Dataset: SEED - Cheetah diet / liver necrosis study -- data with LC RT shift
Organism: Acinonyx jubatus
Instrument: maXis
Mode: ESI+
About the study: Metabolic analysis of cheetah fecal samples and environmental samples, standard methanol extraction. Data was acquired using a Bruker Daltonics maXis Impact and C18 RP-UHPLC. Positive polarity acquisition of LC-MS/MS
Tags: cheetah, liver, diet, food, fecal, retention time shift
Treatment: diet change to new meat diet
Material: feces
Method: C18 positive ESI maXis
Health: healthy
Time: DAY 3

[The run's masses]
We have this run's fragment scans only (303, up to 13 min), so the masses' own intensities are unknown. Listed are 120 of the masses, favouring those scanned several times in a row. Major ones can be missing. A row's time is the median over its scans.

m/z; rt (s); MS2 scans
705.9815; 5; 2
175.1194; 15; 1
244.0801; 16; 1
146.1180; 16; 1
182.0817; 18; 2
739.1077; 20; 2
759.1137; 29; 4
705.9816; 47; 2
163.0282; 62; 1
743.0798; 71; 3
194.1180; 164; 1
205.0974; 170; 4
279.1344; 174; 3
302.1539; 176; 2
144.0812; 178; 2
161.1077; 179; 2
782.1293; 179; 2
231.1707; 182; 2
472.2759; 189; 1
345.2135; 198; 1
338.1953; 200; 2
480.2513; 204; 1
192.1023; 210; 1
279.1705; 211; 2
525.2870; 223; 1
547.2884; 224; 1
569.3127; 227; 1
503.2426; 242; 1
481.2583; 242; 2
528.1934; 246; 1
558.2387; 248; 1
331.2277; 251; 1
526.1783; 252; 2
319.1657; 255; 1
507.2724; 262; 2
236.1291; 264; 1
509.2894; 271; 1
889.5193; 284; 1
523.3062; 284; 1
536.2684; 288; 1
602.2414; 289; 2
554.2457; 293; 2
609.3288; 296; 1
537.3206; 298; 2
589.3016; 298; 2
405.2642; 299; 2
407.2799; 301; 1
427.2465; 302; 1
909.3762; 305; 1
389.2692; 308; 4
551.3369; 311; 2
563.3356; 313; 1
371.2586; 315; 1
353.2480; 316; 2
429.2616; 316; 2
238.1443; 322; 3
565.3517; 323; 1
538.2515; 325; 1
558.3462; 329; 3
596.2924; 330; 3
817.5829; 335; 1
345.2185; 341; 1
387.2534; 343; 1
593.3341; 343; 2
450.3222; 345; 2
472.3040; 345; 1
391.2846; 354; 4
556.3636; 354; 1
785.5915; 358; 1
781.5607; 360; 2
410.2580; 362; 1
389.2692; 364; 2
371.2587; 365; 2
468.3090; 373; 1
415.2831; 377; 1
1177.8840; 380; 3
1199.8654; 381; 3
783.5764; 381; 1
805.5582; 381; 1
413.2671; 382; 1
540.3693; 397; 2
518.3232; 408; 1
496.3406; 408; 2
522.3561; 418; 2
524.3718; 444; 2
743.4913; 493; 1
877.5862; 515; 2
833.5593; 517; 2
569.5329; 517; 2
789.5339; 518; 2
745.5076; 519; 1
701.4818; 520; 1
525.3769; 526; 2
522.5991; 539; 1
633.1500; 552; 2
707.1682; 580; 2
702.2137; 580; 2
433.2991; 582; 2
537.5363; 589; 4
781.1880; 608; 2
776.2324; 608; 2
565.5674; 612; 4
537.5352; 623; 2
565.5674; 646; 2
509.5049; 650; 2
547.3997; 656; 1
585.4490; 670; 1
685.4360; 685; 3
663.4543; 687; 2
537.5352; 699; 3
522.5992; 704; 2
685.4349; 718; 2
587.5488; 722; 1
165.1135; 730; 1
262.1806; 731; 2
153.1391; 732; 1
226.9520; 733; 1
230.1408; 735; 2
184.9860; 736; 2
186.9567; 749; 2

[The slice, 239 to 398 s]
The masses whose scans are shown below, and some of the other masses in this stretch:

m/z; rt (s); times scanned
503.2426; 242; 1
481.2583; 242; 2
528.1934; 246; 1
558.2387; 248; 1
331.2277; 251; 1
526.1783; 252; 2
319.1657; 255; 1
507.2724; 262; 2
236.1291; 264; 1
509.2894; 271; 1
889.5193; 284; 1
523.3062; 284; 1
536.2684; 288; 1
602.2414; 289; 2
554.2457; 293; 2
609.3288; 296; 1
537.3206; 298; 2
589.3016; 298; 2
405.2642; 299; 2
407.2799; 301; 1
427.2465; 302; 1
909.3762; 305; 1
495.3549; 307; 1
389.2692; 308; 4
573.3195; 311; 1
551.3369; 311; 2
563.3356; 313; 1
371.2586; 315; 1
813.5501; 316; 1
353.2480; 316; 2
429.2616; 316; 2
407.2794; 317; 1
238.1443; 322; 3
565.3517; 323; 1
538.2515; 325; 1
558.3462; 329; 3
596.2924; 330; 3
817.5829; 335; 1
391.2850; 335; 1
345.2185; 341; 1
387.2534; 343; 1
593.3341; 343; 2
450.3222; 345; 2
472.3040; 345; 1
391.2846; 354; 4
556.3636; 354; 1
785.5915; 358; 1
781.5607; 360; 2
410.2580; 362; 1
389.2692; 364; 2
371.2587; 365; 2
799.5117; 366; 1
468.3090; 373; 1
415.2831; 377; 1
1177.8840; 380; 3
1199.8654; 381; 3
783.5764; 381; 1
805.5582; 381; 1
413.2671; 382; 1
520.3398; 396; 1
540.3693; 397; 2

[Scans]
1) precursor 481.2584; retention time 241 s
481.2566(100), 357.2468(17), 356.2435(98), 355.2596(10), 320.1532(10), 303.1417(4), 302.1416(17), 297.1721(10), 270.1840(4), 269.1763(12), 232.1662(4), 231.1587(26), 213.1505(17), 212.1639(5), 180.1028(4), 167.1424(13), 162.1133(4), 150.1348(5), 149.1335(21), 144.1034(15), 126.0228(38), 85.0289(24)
Likely formula C21H40N2O8S ([M+H]+, ion C21H41N2O8S+). Likely class: Fatty Acyls.
Possible structures for C21H40N2O8S [M+H]+ (probability): C[N+](C)(C)CC(CC(=O)[O-])OC(=O)CCCCCCCCCCC(=O)NCCS(=O)(=O)O (in silico): 0.22; something else: 0.78
Peaks: 85.0289 C4H5O2+; 126.0228 C2H8NO3S+; 149.1335 C11H17+; 162.1133 C7H16NO3+; 180.1028 C10H14NO2+; 231.1587 C12H23O4+; 269.1763 C15H25O4+; 302.1416 C14H24NO4S+ (loss of C7H17NO4); 303.1417 C18H23O2S+; 320.1532 C14H26NO5S+ (loss of C7H15NO3); 355.2596 C19H35N2O4+ (loss of C2H6O4S); 356.2435 C19H34NO5+ (loss of C2H7NO3S); 481.2566 C21H41N2O8S+ precursor

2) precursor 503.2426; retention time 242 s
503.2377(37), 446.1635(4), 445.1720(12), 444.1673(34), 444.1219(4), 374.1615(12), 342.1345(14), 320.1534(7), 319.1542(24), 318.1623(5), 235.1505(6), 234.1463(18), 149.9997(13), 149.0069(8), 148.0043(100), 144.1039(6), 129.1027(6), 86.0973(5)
Likely formula C21H40N2O8S ([M+Na]+, ion C21H40N2NaO8S+). Likely class: Fatty Acyls.
Possible structures for C21H40N2O8S [M+Na]+ (probability): C[N+](C)(C)CC(CC(=O)[O-])OC(=O)CCCCCCCCCCC(=O)NCCS(=O)(=O)O (in silico): 0.22; something else: 0.78
Peaks: 86.0973 C5H12N+; 129.1027 C6H13N2O+; 148.0043 C2H7NNaO3S+; 149.9997 C5H5NNaOS+; 234.1463 C12H21NNaO2+; 319.1542 C18H23O5+; 320.1534 C14H26NO5S+ (loss of C7H14NNaO3); 342.1345 C14H25NNaO5S+ (loss of C7H15NO3); 374.1615 C15H29NNaO6S+ (loss of C6H11NO2); 444.1673 C18H31NNaO8S+ (loss of C3H9N); 503.2377 C21H40N2NaO8S+ precursor

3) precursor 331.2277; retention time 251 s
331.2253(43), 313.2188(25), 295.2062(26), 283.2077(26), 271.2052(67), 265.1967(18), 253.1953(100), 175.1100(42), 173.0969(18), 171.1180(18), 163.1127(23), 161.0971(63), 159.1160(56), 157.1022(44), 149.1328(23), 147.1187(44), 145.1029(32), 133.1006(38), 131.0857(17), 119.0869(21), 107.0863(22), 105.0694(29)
The ion is C21H31O3+.
Possible structures for C21H30O3 [M+H]+ (probability): CC(=O)OC1CCC2(C)C(CCC3C4=CCC(=O)C4(C)CCC32)C1: 0.10; CC(=O)OC1CCC2(C)C(CCC3C4=CC(=O)CC4(C)CCC32)C1: 0.07; CC(=O)OC1CCC2(C)C(CCC3C4CCC(=O)C(C)=C4CC32)C1: 0.05; CC(=O)OC1CCC2(C)C3=CC(=O)C4(C)CCCC4C3CCC2C1: 0.04; something else: 0.74
Peaks: 105.0694 C8H9+; 107.0863 C8H11+; 131.0857 C10H11+; 133.1006 C10H13+ (loss of C11H18O3); 149.1328 C11H17+ (loss of C10H14O3); 157.1022 C12H13+ (loss of C9H18O3); 161.0971 C11H13O+ (loss of C10H18O2); 163.1127 C11H15O+ (loss of C10H16O2); 171.1180 C13H15+ (loss of C8H16O3); 173.0969 C12H13O+ (loss of C9H18O2); 253.1953 C19H25+ (loss of C2H6O3); 265.1967 C20H25+; 271.2052 C19H27O+ (loss of C2H4O2); 295.2062 C21H27O+ (loss of 2 H2O); 331.2253 C21H31O3+ precursor

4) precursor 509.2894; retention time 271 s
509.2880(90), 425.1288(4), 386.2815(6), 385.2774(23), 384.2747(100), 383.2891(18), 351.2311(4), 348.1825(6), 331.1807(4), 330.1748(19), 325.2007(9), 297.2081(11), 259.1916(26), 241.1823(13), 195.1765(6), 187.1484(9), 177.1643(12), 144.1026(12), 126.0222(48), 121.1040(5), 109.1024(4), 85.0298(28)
Likely formula C23H44N2O8S ([M+H]+, ion C23H45N2O8S+). Likely class: Fatty Acyls.
Possible structures for C23H44N2O8S [M+H]+ (probability): C[N+](C)(C)CC(CC(=O)[O-])OC(=O)CCCCCCCCCCCCC(=O)NCCS(=O)(=O)O (in silico): 0.22; something else: 0.78
Peaks: 126.0222 C2H8NO3S+; 144.1026 C7H14NO2+; 177.1643 C13H21+; 187.1484 C14H19+; 241.1823 C17H23N+•; 259.1916 C14H27O4+; 325.2007 C18H29O5+; 330.1748 C16H28NO4S+ (loss of C7H17NO4); 384.2747 C21H38NO5+ (loss of C2H7NO3S); 509.2880 C23H45N2O8S+ precursor

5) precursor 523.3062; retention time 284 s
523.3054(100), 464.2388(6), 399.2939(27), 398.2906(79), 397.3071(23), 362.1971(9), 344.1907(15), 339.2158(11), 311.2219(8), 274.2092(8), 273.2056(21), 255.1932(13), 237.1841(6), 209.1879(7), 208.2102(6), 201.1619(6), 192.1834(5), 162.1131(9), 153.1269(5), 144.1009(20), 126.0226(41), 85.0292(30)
Likely formula C24H46N2O8S ([M+H]+, ion C24H47N2O8S+).
Possible structures for C24H46N2O8S [M+H]+ (probability): C[N+](C)(C)CC(CC(=O)[O-])OC(=O)CCCCCCCCCCCCCC(=O)NCCS(=O)(=O)O (in silico): 0.22; something else: 0.78
Peaks: 85.0292 C4H5O2+; 126.0226 C2H8NO3S+; 153.1269 C10H17O+; 162.1131 C7H16NO3+; 273.2056 C15H29O4+; 311.2219 C18H31O4+; 344.1907 C17H30NO4S+ (loss of C7H17NO4); 397.3071 C22H41N2O4+ (loss of C2H6O4S); 398.2906 C22H40NO5+ (loss of C2H7NO3S); 523.3054 C24H47N2O8S+ precursor

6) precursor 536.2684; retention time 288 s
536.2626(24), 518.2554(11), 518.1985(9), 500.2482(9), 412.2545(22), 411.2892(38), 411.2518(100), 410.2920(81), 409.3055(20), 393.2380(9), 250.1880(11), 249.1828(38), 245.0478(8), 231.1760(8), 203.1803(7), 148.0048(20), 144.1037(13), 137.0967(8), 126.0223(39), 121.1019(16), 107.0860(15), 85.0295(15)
Tentative composition C26H43NNaO7S+. A better scan would help confirm this.
Peaks: 85.0295 C4H5O2+; 107.0860 C8H11+; 121.1019 C9H13+; 126.0223 C2H8NO3S+; 137.0967 C9H13O+; 148.0048 C2H7NNaO3S+; 203.1803 C15H23+; 245.0478 C10H13O5S+; 249.1828 C14H26NaO2+; 410.2920 C23H40NO5+ (loss of C3H3NaO2S); 411.2518 C24H36NaO4+ (loss of C2H7NO3S); 411.2892 C25H40NaO3+ (loss of CH3NO4S); 518.2554 C26H41NNaO6S+ (loss of H2O); 536.2626 C26H43NNaO7S+ precursor

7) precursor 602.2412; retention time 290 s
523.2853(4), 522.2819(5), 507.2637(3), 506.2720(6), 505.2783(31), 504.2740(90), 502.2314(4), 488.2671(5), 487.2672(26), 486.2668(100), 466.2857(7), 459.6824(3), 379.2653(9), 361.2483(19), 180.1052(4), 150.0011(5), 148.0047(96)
C26H45NO9S2, [M+Na]+, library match (level 2). SMILES CC(CCC(=O)NCCS(=O)(=O)O)C1CCC2C3CCC4CC(OS(=O)(=O)O)CCC4(C)C3CC(O)C12C Ambiguous: CC(CCC(=O)NCCS(=O)(=O)O)C1CCC2C3C(O)CC4CC(OS(=O)(=O)O)CCC4(C)C3CCC12C fits too.
Peaks: 148.0047 C2H7NNaO3S+; 379.2653 C21H40NaO2S+; 466.2857 C22H44NO7S+ (loss of C4HNaO2S); 486.2668 C22H41NNaO9+ (loss of C4H4S2); 506.2720 C25H41NNaO8+ (loss of CH4OS2)

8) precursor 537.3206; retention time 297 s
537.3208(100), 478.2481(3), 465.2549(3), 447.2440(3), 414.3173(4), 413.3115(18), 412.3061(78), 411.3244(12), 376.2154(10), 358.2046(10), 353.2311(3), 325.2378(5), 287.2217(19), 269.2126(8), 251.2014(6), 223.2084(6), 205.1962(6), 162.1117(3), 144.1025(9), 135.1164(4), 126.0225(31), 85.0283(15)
Likely formula C25H48N2O8S ([M+H]+, ion C25H49N2O8S+). Likely class: Fatty Acyls.
Possible structures for C25H48N2O8S [M+H]+ (probability): C[N+](C)(C)CC(CC(=O)[O-])OC(=O)CCCCCCCCCCCCCCC(=O)NCCS(=O)(=O)O (in silico): 0.22; something else: 0.78
Peaks: 85.0283 C4H5O2+; 126.0225 C2H8NO3S+; 135.1164 C10H15+; 144.1025 C7H14NO2+; 205.1962 C15H25+; 251.2014 C16H27O2+; 269.2126 C16H29O3+; 287.2217 C16H31O4+; 325.2378 C19H33O4+; 358.2046 C18H32NO4S+ (loss of C7H17NO4); 376.2154 C18H34NO5S+ (loss of C7H15NO3); 411.3244 C23H43N2O4+ (loss of C2H6O4S); 412.3061 C23H42NO5+ (loss of C2H7NO3S); 537.3208 C25H49N2O8S+ precursor

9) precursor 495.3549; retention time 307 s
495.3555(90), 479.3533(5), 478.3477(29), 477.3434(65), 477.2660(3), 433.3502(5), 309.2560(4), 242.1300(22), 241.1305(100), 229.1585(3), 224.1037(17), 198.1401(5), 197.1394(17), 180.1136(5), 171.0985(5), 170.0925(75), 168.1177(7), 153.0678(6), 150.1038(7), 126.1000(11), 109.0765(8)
Likely formula C26H46N4O5 ([M+H]+, ion C26H47N4O5+).
Possible structures for C26H46N4O5 [M+H]+ (probability): CCCCCCCCCCCCCC(O)CC(=O)NCCC(=O)NC(Cc1cncn1C)C(=O)O (in silico): 0.06; Cn1cncc1CC(NC(=O)CCNC(=O)CCCCCCCCCCCCCCCO)C(=O)O (in silico): 0.04; something else: 0.90
Peaks: 109.0765 C6H9N2+; 150.1038 C8H12N3+; 170.0925 C7H12N3O2+; 180.1136 C9H14N3O+; 197.1394 C9H17N4O+; 224.1037 C10H14N3O3+; 241.1305 C10H17N4O3+; 242.1300 C14H16N3O+; 477.3434 C26H45N4O4+ (loss of H2O); 495.3555 C26H47N4O5+ precursor

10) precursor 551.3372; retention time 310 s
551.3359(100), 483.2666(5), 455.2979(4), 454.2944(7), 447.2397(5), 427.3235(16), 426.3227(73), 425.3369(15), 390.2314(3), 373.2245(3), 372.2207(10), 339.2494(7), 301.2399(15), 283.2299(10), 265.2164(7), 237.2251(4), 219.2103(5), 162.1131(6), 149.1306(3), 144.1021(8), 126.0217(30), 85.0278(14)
Likely formula C26H50N2O8S ([M+H]+, ion C26H51N2O8S+). Likely class: Fatty Acyls.
Possible structures for C26H50N2O8S [M+H]+ (probability): C[N+](C)(C)CC(CC(=O)[O-])OC(=O)CCCCCCCCCCCCCCCC(=O)NCCS(=O)(=O)O (in silico): 0.20; something else: 0.80
Peaks: 85.0278 C4H5O2+; 126.0217 C2H8NO3S+; 144.1021 C7H14NO2+; 162.1131 C7H16NO3+; 219.2103 C16H27+; 265.2164 C17H29O2+; 283.2299 C20H29N+•; 301.2399 C20H31NO+•; 339.2494 C15H35N2O6+; 372.2207 C19H34NO4S+ (loss of C7H17NO4); 390.2314 C19H36NO5S+ (loss of C7H15NO3); 425.3369 C24H45N2O4+ (loss of C2H6O4S); 426.3227 C24H44NO5+ (loss of C2H7NO3S); 551.3359 C26H51N2O8S+ precursor

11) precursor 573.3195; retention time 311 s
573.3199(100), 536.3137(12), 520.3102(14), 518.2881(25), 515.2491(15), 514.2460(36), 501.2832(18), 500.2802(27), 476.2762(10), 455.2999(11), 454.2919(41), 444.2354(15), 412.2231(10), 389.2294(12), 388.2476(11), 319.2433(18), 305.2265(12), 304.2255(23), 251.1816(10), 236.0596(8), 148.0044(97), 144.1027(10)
Appears at about the same time as scan 10, and the two masses fit one molecule, C26H50N2O8S, as [M+H]+ there and [M+Na]+ here. The ion is then C26H50N2NaO8S+.
Peaks: 144.1027 C7H14NO2+; 148.0044 C2H7NNaO3S+; 236.0596 C8H14NO5S+; 251.1816 C14H28NaS+; 304.2255 C17H31NNaO2+; 514.2460 C23H41NNaO8S+ (loss of C3H9N); 573.3199 C26H50N2NaO8S+ precursor

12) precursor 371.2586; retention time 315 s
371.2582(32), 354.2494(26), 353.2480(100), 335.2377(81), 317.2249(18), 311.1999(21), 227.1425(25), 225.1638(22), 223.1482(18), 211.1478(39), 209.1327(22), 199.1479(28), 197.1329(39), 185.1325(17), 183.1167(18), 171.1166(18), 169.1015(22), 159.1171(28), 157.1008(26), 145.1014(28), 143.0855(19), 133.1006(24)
The ion is C24H35O3+. Likely class: Steroids and steroid derivatives. May be an in-source fragment.
Peaks: 133.1006 C10H13+; 143.0855 C11H11+; 145.1014 C11H13+; 157.1008 C12H13+; 159.1171 C12H15+; 169.1015 C13H13+; 171.1166 C13H15+; 183.1167 C14H15+ (loss of C10H20O3); 185.1325 C14H17+ (loss of C10H18O3); 197.1329 C15H17+ (loss of C9H18O3); 199.1479 C15H19+ (loss of C9H16O3); 209.1327 C16H17+ (loss of C8H18O3); 211.1478 C16H19+ (loss of C8H16O3); 223.1482 C17H19+ (loss of C7H16O3); 225.1638 C17H21+ (loss of C7H14O3); 335.2377 C24H31O+ (loss of 2 H2O); 353.2480 C24H33O2+ (loss of H2O); 371.2582 C24H35O3+ precursor

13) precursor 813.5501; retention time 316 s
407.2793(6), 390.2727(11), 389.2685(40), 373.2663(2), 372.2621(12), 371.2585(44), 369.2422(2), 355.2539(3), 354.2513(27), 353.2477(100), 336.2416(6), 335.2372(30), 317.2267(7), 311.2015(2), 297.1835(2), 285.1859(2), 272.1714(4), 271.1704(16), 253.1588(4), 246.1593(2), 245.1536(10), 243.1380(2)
The ion is C48H77O10+. Likely class: Steroids and steroid derivatives.
Peaks: 245.1536 C16H21O2+; 253.1588 C18H21O+; 271.1704 C18H23O2+; 317.2267 C24H29+; 335.2372 C24H31O+; 353.2477 C24H33O2+; 371.2585 C24H35O3+; 389.2685 C24H37O4+; 407.2793 C24H39O5+

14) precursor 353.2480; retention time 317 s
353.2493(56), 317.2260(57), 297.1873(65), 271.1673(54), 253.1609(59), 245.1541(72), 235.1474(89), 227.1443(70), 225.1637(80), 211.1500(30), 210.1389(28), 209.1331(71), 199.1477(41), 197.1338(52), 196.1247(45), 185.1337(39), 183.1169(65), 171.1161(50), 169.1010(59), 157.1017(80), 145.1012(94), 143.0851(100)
The ion is C24H33O2+. May be an in-source fragment.
Peaks: 143.0851 C11H11+; 145.1012 C11H13+; 157.1017 C12H13+ (loss of C12H20O2); 169.1010 C13H13+ (loss of C11H20O2); 183.1169 C14H15+ (loss of C10H18O2); 185.1337 C14H17+ (loss of C10H16O2); 196.1247 C15H16+•; 197.1338 C15H17+ (loss of C9H16O2); 199.1477 C15H19+ (loss of C9H14O2); 209.1331 C16H17+ (loss of C8H16O2); 225.1637 C17H21+ (loss of C7H12O2); 227.1443 C16H19O+ (loss of C8H14O); 245.1541 C16H21O2+ (loss of C8H12); 317.2260 C24H29+ (loss of 2 H2O); 353.2493 C24H33O2+ precursor

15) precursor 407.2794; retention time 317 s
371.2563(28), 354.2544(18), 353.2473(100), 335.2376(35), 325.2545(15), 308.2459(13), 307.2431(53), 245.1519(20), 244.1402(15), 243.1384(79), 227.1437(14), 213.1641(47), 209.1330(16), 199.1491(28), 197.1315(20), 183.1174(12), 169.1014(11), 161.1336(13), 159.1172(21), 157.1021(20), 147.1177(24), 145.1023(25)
[M+H]+, C24H38O5, C1(=O)CC2C(C(O)CC3CC(O)CCC32C)C2CCC(C(C)CCC(=O)O)C12C, 3-alpha-7-beta-12-keto [level 2]. Compound class: Lipids and lipid-like molecules / Steroids and steroid derivatives.
Peaks: 145.1023 C11H13+; 147.1177 C11H15+; 157.1021 C12H13+; 159.1172 C12H15+; 161.1336 C12H17+; 169.1014 C13H13+; 183.1174 C14H15+; 199.1491 C15H19+; 209.1330 C16H17+; 213.1641 C16H21+ (loss of C8H18O5); 307.2431 C23H31+; 325.2545 C23H33O+; 335.2376 C24H31O+; 353.2473 C24H33O2+ (loss of 3 H2O)

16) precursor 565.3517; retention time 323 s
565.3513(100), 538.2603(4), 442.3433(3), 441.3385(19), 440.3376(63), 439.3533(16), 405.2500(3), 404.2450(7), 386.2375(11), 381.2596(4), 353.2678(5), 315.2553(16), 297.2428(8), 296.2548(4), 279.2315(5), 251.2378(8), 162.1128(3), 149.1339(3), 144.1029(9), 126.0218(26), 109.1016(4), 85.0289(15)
Likely formula C27H52N2O8S ([M+H]+, ion C27H53N2O8S+).
Possible structures for C27H52N2O8S [M+H]+ (probability): C[N+](C)(C)CC(CC(=O)[O-])OC(=O)CCCCCCCCCCCCCCCCC(=O)NCCS(=O)(=O)O (in silico): 0.22; something else: 0.78
Peaks: 85.0289 C4H5O2+; 109.1016 C8H13+; 126.0218 C2H8NO3S+; 144.1029 C7H14NO2+; 162.1128 C7H16NO3+; 251.2378 C17H31O+; 279.2315 C18H31O2+; 297.2428 C18H33O3+; 381.2596 C17H37N2O7+ (loss of C10H16OS); 386.2375 C20H36NO4S+ (loss of C7H17NO4); 439.3533 C25H47N2O4+ (loss of C2H6O4S); 440.3376 C25H46NO5+ (loss of C2H7NO3S); 565.3513 C27H53N2O8S+ precursor

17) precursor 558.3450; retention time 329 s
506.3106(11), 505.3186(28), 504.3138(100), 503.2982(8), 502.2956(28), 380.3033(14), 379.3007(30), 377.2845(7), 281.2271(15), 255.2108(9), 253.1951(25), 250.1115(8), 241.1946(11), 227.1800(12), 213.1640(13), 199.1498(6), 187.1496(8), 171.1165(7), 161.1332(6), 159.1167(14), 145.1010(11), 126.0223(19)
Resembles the [M+H]+ spectrum of a known compound (CC(CCC(O)C(C)C(=O)NCCS(=O)(=O)O)C1CCC2C3C(O)CC4CC(O)CCC4(C)C3CC(O)C12C, m/z 574.3408); the precursor differs by -O. Likely C29H51NO7S, observed as [M+H]+. Most simply one oxygen fewer (a deoxy form), position undetermined. Treat the relationship as a lead only.
Peaks: 126.0223 C2H8NO3S+; 145.1010 C11H13+; 159.1167 C12H15+; 161.1332 C12H17+; 171.1165 C13H15+; 213.1640 C16H21+; 227.1800 C17H23+; 241.1946 C18H25+; 250.1115 C10H20NO4S+; 253.1951 C19H25+; 255.2108 C19H27+; 281.2271 C21H29+; 377.2845 C27H37O+; 379.3007 C27H39O+; 502.2956 C26H46O7S+•; 504.3138 C29H46NO4S+ (loss of 3 H2O)

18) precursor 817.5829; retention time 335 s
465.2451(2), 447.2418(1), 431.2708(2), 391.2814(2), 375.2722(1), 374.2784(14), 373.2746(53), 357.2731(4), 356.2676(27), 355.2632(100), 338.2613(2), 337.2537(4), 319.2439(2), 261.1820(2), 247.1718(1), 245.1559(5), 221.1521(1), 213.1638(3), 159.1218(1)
The ion is C48H81O10+. Likely class: Steroids and steroid derivatives.
Peaks: 355.2632 C24H35O2+; 373.2746 C24H37O3+

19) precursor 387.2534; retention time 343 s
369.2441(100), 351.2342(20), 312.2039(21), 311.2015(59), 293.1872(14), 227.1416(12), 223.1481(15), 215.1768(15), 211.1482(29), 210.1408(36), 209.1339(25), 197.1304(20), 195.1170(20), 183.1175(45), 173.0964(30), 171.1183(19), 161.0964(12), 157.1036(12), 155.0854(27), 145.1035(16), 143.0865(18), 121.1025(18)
The ion is C24H35O4+.
Possible structures (probability): 12alpha-hydroxy-3-oxochola-4,6-dien-24-oate, CC(CCC(=O)O)C1CCC2C3C=CC4=CC(=O)CCC4(C)C3CC(O)C12C as [M+H]+: 0.30; 7alpha,12alpha-dihydroxy-3-oxochol-4-en-24-oate, CC(CCC(=O)O)C1CCC2C3C(O)CC4=CC(=O)CCC4(C)C3CC(O)C12C as [M+H-H2O]+: 0.05; something else: 0.65
Peaks: 143.0865 C11H11+; 155.0854 C12H11+; 161.0964 C11H13O+; 173.0964 C12H13O+; 183.1175 C14H15+; 195.1170 C15H15+ (loss of C9H20O4); 209.1339 C16H17+ (loss of C8H18O4); 210.1408 C16H18+•; 211.1482 C16H19+ (loss of C8H16O4); 223.1481 C17H19+ (loss of C7H16O4); 311.2015 C21H27O2+ (loss of C3H8O2); 351.2342 C24H31O2+ (loss of 2 H2O); 369.2441 C24H33O3+ (loss of H2O)

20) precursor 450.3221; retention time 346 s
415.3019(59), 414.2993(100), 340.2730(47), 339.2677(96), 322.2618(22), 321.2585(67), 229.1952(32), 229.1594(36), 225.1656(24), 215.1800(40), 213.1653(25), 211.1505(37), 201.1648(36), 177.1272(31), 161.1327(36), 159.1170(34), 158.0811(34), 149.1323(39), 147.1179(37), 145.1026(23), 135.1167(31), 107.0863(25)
Neutral formula C26H43NO5 ([M+H]+); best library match glycodeoxycholic acid, SMILES C12CCC3C(CC(O)C4(C)C(C(C)CCC(=O)NCC(=O)O)CCC34)C1(C)CCC(O)C2.
Peaks: 107.0863 C8H11+; 135.1167 C10H15+; 147.1179 C11H15+; 149.1323 C11H17+; 158.0811 C7H12NO3+; 159.1170 C12H15+; 161.1327 C12H17+; 177.1272 C12H17O+; 201.1648 C15H21+; 215.1800 C16H23+; 229.1594 C16H21O+; 229.1952 C17H25+; 321.2585 C24H33+; 339.2677 C24H35O+

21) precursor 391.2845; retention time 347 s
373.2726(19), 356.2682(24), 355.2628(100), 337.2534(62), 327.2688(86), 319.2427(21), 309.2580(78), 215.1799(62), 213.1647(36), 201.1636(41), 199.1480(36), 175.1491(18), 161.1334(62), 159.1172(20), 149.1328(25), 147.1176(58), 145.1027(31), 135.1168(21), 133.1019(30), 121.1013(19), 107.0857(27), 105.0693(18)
12-Ketolithocholic acid, C24H38O4, [M+H]+, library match (level 2). SMILES C(CC(=O)O)C(C)C1CCC2C3CCC4CC(O)CCC4(C)C3CC(=O)C12C. Class: Steroids and steroid derivatives.
Peaks: 105.0693 C8H9+; 107.0857 C8H11+; 121.1013 C9H13+; 133.1019 C10H13+; 135.1168 C10H15+; 147.1176 C11H15+; 149.1328 C11H17+; 159.1172 C12H15+; 161.1334 C12H17+; 175.1491 C13H19+; 199.1480 C15H19+ (loss of C9H20O4); 201.1636 C15H21+ (loss of C9H18O4); 213.1647 C16H21+ (loss of C8H18O4); 215.1799 C16H23+ (loss of C8H16O4); 309.2580 C23H33+; 319.2427 C24H31+; 327.2688 C23H35O+ (loss of CH2O2 + H2O); 337.2534 C24H33O+ (loss of 3 H2O); 355.2628 C24H35O2+ (loss of 2 H2O)

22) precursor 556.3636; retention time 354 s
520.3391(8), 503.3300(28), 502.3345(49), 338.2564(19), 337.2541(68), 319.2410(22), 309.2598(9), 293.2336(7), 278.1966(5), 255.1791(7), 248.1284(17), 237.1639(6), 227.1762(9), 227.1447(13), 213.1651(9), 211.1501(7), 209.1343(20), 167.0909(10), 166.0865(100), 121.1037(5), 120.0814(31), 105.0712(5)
C33H49NO6, seen as [M+H]+. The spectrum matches Phe-CA, O=C(CCC(C)C1CCC2C3C(O)CC4CC(O)CCC4(C)C3CC(O)C12C)NC(Cc1ccccc1)C(=O)O (MSI level 2).
Peaks: 120.0814 C8H10N+ phenylalanine immonium; 166.0865 C9H12NO2+; 213.1651 C16H21+; 237.1639 C18H21+; 248.1284 C14H18NO3+; 293.2336 C15H33O5+; 309.2598 C23H33+; 337.2541 C24H33O+; 502.3345 C33H44NO3+ (loss of 3 H2O)

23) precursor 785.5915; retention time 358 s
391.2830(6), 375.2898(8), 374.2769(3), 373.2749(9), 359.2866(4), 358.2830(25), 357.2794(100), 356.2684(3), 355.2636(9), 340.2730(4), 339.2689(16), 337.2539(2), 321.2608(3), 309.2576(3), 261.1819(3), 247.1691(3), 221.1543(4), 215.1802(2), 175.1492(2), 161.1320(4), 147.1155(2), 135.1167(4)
The ion is C48H81O8+. Likely class: Steroids and steroid derivatives.
Peaks: 339.2689 C24H35O+; 355.2636 C24H35O2+; 357.2794 C24H37O2+; 373.2749 C24H37O3+; 375.2898 C24H39O3+

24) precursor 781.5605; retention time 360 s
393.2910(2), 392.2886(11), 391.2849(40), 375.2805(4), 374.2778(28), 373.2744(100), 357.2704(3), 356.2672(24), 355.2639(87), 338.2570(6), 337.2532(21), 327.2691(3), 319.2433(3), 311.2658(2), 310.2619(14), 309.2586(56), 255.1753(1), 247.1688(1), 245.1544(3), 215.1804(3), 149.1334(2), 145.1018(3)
The ion is C48H77O8+. Likely class: Steroids and steroid derivatives.
Peaks: 309.2586 C23H33+; 337.2532 C24H33O+; 355.2639 C24H35O2+; 373.2744 C24H37O3+; 391.2849 C24H39O4+

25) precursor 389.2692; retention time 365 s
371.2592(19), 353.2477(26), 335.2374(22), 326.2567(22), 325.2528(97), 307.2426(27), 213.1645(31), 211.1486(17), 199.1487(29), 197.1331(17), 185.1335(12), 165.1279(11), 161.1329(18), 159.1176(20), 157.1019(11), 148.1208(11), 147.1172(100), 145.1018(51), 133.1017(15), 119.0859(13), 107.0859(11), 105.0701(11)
The ion is C24H37O4+. Likely class: Steroids and steroid derivatives.
Peaks: 105.0701 C8H9+; 107.0859 C8H11+; 119.0859 C9H11+; 133.1017 C10H13+; 145.1018 C11H13+; 147.1172 C11H15+; 157.1019 C12H13+; 159.1176 C12H15+; 161.1329 C12H17+; 165.1279 C11H17O+; 185.1335 C14H17+; 197.1331 C15H17+ (loss of C9H20O4); 199.1487 C15H19+ (loss of C9H18O4); 211.1486 C16H19+ (loss of C8H18O4); 213.1645 C16H21+ (loss of C8H16O4); 307.2426 C23H31+; 325.2528 C23H33O+ (loss of CH2O2 + H2O); 335.2374 C24H31O+ (loss of 3 H2O); 353.2477 C24H33O2+ (loss of 2 H2O); 371.2592 C24H35O3+ (loss of H2O)

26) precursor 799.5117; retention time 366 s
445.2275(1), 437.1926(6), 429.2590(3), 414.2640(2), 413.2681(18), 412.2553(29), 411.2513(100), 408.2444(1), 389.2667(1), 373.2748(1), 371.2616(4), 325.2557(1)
The ion is C48H72NaO8+. Likely class: Steroids and steroid derivatives.
Peaks: 411.2513 C24H36NaO4+

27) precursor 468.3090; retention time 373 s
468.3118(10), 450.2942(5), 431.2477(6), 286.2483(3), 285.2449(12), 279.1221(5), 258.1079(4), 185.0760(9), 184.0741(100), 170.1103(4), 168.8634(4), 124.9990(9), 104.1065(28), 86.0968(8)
Fragments are those of a lysophosphatidylcholine. Mass fits LPC 14:0, C22H46NO7P, as [M+H]+.
Peaks: 86.0968 C5H12N+; 104.1065 C5H14NO+; 184.0741 C5H15NO4P+; 285.2449 C20H31N+•; 468.3118 C22H47NO7P+ precursor

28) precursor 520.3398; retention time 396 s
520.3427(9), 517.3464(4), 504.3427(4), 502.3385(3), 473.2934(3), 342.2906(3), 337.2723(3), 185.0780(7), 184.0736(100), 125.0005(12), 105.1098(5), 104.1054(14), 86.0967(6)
LPC 18:2, C26H50NO7P, [M+H]+ (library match). Class: lysophosphatidylcholine.
Peaks: 86.0967 C5H12N+; 125.0005 C2H6O4P+; 184.0736 C5H15NO4P+; 520.3427 C26H51NO7P+ precursor

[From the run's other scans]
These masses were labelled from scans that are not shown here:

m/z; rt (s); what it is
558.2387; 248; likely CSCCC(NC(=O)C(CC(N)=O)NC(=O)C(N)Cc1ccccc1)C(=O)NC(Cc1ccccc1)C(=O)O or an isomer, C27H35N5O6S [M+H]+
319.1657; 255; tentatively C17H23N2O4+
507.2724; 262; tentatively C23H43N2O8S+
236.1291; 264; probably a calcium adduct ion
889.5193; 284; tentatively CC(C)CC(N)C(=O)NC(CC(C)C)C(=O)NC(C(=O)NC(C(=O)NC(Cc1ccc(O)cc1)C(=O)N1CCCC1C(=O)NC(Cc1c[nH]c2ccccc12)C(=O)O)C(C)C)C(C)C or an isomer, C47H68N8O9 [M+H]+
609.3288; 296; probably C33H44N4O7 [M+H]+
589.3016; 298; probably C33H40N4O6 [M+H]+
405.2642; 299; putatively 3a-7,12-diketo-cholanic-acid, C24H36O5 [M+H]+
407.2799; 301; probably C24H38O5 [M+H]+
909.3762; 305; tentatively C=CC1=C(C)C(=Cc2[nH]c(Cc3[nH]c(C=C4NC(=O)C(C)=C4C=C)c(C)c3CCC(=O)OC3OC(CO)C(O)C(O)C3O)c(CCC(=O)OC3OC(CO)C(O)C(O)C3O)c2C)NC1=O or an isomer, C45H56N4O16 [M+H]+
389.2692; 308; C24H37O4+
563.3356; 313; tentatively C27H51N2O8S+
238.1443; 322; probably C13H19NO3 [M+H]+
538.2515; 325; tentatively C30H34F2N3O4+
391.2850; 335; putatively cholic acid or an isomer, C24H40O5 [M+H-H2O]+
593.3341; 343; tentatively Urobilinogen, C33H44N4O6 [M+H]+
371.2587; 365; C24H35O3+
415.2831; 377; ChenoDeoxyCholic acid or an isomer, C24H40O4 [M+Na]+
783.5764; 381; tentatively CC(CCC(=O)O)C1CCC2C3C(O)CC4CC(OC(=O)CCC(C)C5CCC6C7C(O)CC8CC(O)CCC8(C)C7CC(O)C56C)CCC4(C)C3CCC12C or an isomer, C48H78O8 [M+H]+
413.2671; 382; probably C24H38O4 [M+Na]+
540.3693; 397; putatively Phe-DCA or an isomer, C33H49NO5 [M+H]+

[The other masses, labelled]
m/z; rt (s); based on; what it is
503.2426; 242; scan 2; probably C21H40N2O8S [M+Na]+
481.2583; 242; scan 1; probably C21H40N2O8S [M+H]+
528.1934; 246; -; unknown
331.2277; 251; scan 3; C21H31O3+
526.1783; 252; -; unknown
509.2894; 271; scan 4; probably C23H44N2O8S [M+H]+
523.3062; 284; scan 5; probably C24H46N2O8S [M+H]+
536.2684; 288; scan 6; tentatively C26H43NNaO7S+
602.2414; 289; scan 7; putatively CC(CCC(=O)NCCS(=O)(=O)O)C1CCC2C3CCC4CC(OS(=O)(=O)O)CCC4(C)C3CC(O)C12C or an isomer, C26H45NO9S2 [M+Na]+
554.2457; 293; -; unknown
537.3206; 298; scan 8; probably C25H48N2O8S [M+H]+
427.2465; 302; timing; probably [M+Na]+ of the molecule that gives 405.2642 (putatively 3a-7,12-diketo-cholanic-acid)
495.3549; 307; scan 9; probably C26H46N4O5 [M+H]+
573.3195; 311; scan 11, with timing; probably [M+Na]+ of the molecule that gives 551.3369 (C26H50N2O8S)
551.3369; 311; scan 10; probably C26H50N2O8S [M+H]+
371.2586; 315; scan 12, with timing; probably [M+H-2H2O]+ of the molecule that gives 407.2794 (putatively 3-alpha-7-beta-12-keto)
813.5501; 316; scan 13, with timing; probably [2M+H]+ of the molecule that gives 407.2794 (putatively 3-alpha-7-beta-12-keto)
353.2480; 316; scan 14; C24H33O2+
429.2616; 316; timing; probably [M+Na]+ of the molecule that gives 407.2794 (putatively 3-alpha-7-beta-12-keto)
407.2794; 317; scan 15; putatively 3-alpha-7-beta-12-keto, C24H38O5 [M+H]+
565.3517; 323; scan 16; probably C27H52N2O8S [M+H]+
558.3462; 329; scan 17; probably C29H51NO7S [M+H]+
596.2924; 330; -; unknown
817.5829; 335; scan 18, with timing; probably [2M+H]+ of the molecule that gives 391.2850 (putatively cholic acid or an isomer)
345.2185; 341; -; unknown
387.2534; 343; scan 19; C24H35O4+
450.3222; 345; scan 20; putatively glycodeoxycholic acid, C26H43NO5 [M+H]+
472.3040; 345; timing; probably [M+Na]+ of the molecule that gives 450.3222 (putatively glycodeoxycholic acid)
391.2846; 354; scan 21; putatively 12-Ketolithocholic acid, C24H38O4 [M+H]+
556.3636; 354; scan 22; putatively Phe-CA, C33H49NO6 [M+H]+
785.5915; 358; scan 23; C48H81O8+
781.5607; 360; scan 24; C48H77O8+
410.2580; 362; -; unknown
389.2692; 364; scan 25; C24H37O4+
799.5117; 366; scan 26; C48H72NaO8+
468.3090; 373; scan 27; LPC 14:0, C22H46NO7P [M+H]+
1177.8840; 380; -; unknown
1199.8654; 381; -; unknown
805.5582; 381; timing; probably [M+Na]+ of the molecule that gives 783.5764 (C48H78O8)
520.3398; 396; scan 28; putatively LPC 18:2, C26H50NO7P [M+H]+

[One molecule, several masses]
- At 299 s, 2 masses probably come from one molecule, putatively 3a-7,12-diketo-cholanic-acid (C24H36O5): 405.2642 [M+H]+ and 427.2465 [M+Na]+.
- At 311 s, 2 masses probably come from one molecule, C26H50N2O8S: 551.3369 [M+H]+ and 573.3195 [M+Na]+.
- At 317 s, 4 masses probably come from one molecule, putatively 3-alpha-7-beta-12-keto (C24H38O5): 407.2794 [M+H]+, 429.2616 [M+Na]+, 371.2586 [M+H-2H2O]+ and 813.5501 [2M+H]+.
- At 335 s, 2 masses probably come from one molecule, putatively cholic acid or an isomer (C24H40O5): 391.2850 [M+H-H2O]+ and 817.5829 [2M+H]+.
- At 345 s, 2 masses probably come from one molecule, putatively glycodeoxycholic acid (C26H43NO5): 450.3222 [M+H]+ and 472.3040 [M+Na]+.
- At 381 s, 2 masses probably come from one molecule, tentatively CC(CCC(=O)O)C1CCC2C3C(O)CC4CC(OC(=O)CCC(C)C5CCC6C7C(O)CC8CC(O)CCC8(C)C7CC(O)C56C)CCC4(C)C3CCC12C or an isomer (C48H78O8): 783.5764 [M+H]+ and 805.5582 [M+Na]+.